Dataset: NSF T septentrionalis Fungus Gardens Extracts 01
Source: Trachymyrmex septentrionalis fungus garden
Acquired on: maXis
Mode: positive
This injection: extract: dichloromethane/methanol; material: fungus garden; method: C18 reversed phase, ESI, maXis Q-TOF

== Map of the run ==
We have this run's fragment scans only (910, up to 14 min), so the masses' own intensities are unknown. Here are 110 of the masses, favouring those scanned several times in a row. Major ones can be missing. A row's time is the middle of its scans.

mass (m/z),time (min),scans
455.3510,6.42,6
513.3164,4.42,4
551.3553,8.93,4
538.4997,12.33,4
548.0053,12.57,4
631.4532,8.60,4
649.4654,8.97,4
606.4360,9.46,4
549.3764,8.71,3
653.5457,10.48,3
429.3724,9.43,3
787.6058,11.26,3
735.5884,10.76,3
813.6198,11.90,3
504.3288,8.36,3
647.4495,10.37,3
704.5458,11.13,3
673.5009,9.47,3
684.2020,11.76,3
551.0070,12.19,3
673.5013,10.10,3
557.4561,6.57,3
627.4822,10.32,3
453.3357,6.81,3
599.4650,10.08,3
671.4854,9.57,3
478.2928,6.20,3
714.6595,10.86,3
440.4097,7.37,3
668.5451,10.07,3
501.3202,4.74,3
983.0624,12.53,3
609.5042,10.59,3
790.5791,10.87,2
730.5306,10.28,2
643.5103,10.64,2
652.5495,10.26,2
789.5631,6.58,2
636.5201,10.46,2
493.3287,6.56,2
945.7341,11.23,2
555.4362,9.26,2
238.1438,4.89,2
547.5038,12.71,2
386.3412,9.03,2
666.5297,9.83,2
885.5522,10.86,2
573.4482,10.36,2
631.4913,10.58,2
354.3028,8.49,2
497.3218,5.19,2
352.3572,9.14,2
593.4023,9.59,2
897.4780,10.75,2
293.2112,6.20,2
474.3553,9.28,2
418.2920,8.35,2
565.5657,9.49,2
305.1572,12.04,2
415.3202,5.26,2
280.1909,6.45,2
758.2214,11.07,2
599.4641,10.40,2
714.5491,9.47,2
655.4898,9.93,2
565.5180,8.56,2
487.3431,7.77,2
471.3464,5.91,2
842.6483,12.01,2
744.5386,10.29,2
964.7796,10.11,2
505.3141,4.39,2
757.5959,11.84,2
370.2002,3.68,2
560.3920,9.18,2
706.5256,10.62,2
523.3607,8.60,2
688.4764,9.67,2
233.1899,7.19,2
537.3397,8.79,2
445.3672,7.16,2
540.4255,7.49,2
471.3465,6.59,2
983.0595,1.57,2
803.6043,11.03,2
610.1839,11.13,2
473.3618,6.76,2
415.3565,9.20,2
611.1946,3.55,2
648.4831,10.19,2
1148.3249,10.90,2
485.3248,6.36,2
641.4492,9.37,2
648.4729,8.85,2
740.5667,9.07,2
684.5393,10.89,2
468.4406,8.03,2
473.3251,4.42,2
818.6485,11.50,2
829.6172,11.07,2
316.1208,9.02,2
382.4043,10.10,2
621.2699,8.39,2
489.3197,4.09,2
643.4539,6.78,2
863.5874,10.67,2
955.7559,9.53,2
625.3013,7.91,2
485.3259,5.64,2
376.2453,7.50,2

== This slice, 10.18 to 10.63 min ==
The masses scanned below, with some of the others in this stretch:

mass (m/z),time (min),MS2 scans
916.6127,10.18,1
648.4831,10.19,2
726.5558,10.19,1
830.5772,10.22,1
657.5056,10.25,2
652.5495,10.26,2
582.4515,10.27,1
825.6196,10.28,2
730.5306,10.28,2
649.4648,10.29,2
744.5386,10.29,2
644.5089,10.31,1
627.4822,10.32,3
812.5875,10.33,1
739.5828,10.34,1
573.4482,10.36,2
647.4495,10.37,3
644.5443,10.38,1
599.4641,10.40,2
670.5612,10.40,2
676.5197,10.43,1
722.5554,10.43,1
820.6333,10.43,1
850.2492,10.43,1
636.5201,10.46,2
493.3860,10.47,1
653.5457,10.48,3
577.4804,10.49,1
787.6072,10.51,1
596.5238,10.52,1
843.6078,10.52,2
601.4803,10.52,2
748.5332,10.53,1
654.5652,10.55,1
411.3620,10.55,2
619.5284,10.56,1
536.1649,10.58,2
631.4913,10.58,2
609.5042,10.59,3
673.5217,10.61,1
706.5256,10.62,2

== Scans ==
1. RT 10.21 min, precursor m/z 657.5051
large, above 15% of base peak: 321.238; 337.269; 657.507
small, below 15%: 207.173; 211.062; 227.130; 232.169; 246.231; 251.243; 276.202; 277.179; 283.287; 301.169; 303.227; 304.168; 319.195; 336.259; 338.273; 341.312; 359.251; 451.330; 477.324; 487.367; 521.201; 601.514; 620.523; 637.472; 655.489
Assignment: Tentative composition C39H70NaO6+. A better scan would help confirm this.

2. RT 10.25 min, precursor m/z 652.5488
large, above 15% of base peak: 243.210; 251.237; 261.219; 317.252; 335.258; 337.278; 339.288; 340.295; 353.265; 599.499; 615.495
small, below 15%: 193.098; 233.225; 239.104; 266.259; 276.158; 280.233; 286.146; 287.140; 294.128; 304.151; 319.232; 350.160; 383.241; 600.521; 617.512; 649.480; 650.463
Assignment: Tentative composition C39H74NO6+.

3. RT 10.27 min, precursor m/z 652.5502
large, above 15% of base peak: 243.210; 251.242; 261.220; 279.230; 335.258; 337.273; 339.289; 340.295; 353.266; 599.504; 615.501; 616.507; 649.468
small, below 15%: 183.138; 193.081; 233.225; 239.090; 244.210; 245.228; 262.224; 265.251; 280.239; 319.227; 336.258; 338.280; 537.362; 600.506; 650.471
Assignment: Tentative composition C39H74NO6+.
Peak formulas, by exact mass:
  616.507 C39H68O5+•
  599.504 C39H67O4+
  339.289 C21H39O3+
  337.273 C21H37O3+
  335.258 C21H35O3+
  319.227 C20H31O3+
  279.230 C18H31O2+
  243.210 C18H27+
  233.225 C17H29+
  183.138 C11H19O2+

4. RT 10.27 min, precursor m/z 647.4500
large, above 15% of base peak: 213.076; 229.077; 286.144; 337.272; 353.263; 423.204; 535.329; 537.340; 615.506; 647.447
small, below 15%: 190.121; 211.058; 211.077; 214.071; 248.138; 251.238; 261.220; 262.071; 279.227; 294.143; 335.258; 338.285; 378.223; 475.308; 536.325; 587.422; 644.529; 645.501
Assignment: Tentative composition C36H64NaO8+. A better scan would help confirm this.

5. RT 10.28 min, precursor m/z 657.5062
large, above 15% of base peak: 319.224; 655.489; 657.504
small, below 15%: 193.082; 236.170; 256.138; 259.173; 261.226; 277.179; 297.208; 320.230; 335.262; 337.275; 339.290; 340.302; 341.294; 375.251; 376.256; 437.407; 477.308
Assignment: Tentative composition C39H70NaO6+.

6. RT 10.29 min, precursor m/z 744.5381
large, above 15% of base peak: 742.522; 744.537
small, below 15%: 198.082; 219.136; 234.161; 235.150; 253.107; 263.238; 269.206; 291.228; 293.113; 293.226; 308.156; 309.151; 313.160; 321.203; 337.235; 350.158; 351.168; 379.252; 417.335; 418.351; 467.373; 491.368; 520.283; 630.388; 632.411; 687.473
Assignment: Tentative composition C37H79NO11P+. This ion alone may not settle the call.

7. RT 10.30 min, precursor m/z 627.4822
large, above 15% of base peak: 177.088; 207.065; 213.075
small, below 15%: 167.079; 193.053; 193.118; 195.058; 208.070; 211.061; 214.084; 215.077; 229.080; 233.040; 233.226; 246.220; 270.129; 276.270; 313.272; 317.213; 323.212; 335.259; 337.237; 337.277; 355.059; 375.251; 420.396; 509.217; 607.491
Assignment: Tentative composition C36H67O8+. This ion alone may not settle the call.
Peak formulas, by exact mass:
  337.237 C20H33O4+
  335.259 C21H35O3+
  313.272 C19H37O3+
  233.226 C17H29+
  215.077 C6H15O8+
  213.075 C10H13O5+
  211.061 C10H11O5+
  207.065 C11H11O4+

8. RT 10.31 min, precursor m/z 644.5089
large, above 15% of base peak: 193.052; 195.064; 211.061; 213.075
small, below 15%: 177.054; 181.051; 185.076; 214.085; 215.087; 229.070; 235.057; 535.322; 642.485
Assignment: Tentative composition C36H70NO8+. A better scan would help confirm this.
Peak formulas, by exact mass:
  229.070 C10H13O6+
  214.085 C13H12NO2+
  213.075 C10H13O5+
  211.061 C10H11O5+
  195.064 C10H11O4+

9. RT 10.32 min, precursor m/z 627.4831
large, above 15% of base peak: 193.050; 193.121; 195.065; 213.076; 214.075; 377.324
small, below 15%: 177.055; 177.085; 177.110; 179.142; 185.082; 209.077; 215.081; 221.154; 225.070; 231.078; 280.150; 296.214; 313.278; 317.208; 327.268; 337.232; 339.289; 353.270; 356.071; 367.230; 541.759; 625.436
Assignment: Tentative composition C36H67O8+. This ion alone may not settle the call.
Peak formulas, by exact mass:
  339.289 C21H39O3+
  327.268 C23H35O+
  221.154 C14H21O2+
  213.076 C10H13O5+
  195.065 C10H11O4+
  193.121 C12H17O2+
  193.050 C10H9O4+
  185.082 C9H13O4+
  179.142 C12H19O+

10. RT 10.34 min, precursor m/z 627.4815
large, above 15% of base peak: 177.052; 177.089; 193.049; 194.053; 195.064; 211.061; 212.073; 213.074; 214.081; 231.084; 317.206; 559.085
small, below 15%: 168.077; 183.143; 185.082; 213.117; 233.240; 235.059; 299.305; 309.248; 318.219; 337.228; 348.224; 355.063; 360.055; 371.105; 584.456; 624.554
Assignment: Tentative composition C36H67O8+. This ion alone may not settle the call.

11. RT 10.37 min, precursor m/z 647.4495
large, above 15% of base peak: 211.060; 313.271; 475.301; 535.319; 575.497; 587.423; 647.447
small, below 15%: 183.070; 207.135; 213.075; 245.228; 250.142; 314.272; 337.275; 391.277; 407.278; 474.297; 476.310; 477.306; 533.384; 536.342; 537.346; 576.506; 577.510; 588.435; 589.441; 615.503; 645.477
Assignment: Tentative composition C36H64NaO8+. A better scan would help confirm this.

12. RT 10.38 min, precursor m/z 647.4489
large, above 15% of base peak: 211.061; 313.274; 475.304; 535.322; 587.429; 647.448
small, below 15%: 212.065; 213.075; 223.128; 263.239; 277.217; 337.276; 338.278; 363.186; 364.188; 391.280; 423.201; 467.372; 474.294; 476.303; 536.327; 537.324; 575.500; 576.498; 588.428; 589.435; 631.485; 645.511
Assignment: Tentative composition C36H64NaO8+. A better scan would help confirm this.
Peak formulas, by exact mass:
  647.448 C36H64NaO8+ precursor
  587.429 C34H60NaO6+
  535.322 C28H48NaO8+
  475.304 C26H44NaO6+
  474.294 C26H43NaO6+•
  391.280 C22H40NaO4+
  313.274 C19H37O3+
  277.217 C18H29O2+
  213.075 C10H13O5+
  211.061 C10H11O5+

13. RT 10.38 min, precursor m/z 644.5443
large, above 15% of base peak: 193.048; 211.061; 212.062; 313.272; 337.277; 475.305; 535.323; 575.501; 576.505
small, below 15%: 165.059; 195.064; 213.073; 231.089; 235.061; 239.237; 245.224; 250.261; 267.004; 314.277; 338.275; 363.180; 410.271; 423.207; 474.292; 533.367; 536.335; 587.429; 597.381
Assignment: Tentative composition C37H74NO7+. A better scan would help confirm this.
Peak formulas, by exact mass:
  337.277 C24H35N+•
  313.272 C19H37O3+
  239.237 C16H31O+
  211.061 C10H11O5+
  195.064 C10H11O4+

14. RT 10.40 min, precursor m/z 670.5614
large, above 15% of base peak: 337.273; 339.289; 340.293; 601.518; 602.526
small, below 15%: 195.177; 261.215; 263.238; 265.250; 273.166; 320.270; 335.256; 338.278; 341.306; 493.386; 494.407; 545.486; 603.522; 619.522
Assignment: C39H76NO7+; most likely C39H72O7 as [M+NH4]+. No structure assigned.
Peak formulas, by exact mass:
  339.289 C21H39O3+
  337.273 C21H37O3+
  263.238 C18H31O+

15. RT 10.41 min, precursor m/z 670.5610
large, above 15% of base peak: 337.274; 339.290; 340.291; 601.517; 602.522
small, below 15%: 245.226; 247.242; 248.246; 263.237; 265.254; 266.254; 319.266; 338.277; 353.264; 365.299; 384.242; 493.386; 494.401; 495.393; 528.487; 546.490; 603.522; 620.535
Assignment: C39H76NO7+; most likely C39H72O7 as [M+NH4]+. No structure assigned.
Peak formulas, by exact mass:
  339.290 C21H39O3+
  337.274 C21H37O3+
  263.237 C18H31O+
  247.242 C18H31+
  245.226 C18H29+

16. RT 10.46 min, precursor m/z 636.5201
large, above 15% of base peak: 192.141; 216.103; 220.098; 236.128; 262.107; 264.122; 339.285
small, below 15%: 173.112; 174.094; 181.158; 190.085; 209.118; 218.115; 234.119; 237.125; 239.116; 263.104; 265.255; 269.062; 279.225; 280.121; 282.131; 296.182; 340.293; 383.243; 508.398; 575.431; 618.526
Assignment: Tentative composition C38H70NO6+.
Peak formulas, by exact mass:
  508.398 C30H54NO5+
  383.243 C21H35O6+
  264.122 C14H18NO4+
  262.107 C14H16NO4+
  236.128 C13H18NO3+
  209.118 C12H17O3+
  190.085 C11H12NO2+
  181.158 C12H21O+

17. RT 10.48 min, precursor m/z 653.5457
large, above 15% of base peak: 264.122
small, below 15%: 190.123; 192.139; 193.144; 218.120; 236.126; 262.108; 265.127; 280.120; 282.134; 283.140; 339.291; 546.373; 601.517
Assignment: Tentative composition C38H73N2O6+. This ion alone may not settle the call.
Peak formulas, by exact mass:
  601.517 C34H69N2O6+
  282.134 C14H20NO5+
  264.122 C14H18NO4+
  262.108 C14H16NO4+
  192.139 C12H18NO+
  190.123 C12H16NO+

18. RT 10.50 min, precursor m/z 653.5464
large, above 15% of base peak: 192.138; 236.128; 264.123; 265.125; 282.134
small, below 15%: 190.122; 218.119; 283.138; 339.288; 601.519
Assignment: Tentative composition C38H73N2O6+. This ion alone may not settle the call.
Peak formulas, by exact mass:
  339.288 C21H39O3+
  282.134 C14H20NO5+
  264.123 C14H18NO4+
  236.128 C13H18NO3+
  192.138 C12H18NO+
  190.122 C12H16NO+

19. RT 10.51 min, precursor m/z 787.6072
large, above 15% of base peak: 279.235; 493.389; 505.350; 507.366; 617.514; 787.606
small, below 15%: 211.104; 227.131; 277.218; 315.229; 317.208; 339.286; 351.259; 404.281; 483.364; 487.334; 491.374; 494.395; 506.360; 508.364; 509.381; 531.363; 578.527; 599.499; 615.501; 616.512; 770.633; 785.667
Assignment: Tentative composition C44H85NO8P+. The selected precursor is its M+1 isotope peak.

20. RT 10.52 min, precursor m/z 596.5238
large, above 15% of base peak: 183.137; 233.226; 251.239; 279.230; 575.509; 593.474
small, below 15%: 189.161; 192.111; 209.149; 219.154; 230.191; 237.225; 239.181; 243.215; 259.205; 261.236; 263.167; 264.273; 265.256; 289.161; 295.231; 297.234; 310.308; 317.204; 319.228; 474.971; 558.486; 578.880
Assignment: Tentative composition C36H70NO5+.

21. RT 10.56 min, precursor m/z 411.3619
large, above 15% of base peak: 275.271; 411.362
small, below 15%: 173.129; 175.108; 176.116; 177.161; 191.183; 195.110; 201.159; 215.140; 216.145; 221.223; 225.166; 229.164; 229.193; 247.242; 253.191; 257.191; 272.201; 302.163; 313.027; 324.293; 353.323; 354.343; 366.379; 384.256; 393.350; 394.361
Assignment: Tentative composition C29H47O+.

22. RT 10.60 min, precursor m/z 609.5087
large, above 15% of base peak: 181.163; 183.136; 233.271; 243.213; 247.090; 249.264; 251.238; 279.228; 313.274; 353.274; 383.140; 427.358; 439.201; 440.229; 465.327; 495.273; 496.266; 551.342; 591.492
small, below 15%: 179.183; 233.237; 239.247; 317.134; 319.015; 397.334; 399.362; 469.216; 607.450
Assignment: Tentative composition C37H69O6+.

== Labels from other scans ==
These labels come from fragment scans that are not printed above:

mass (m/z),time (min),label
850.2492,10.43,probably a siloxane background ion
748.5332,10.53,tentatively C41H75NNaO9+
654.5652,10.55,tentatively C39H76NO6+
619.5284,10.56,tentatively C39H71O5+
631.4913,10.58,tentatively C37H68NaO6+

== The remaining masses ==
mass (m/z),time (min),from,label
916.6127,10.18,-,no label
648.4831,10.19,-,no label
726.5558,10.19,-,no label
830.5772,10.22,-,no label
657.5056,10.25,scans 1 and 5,tentatively C39H70NaO6+
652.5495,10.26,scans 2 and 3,tentatively C39H74NO6+
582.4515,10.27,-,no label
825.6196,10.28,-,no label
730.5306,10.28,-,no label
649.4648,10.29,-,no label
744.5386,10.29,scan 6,tentatively C37H79NO11P+
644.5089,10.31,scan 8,tentatively C36H70NO8+
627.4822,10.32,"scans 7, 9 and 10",tentatively C36H67O8+
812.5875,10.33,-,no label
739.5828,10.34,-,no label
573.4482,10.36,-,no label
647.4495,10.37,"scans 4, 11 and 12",tentatively C36H64NaO8+
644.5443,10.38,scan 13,tentatively C37H74NO7+
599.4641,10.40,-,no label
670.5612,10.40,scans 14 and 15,probably C39H72O7 [M+NH4]+
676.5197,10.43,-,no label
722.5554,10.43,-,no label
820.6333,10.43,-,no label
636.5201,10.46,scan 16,tentatively C38H70NO6+
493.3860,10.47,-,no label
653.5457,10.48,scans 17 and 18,tentatively C38H73N2O6+
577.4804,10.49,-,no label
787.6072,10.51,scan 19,perhaps an isotope peak of C44H85NO8P+
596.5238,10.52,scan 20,tentatively C36H70NO5+
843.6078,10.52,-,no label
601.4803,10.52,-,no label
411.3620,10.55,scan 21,tentatively C29H47O+
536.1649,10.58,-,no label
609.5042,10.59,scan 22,tentatively C37H69O6+
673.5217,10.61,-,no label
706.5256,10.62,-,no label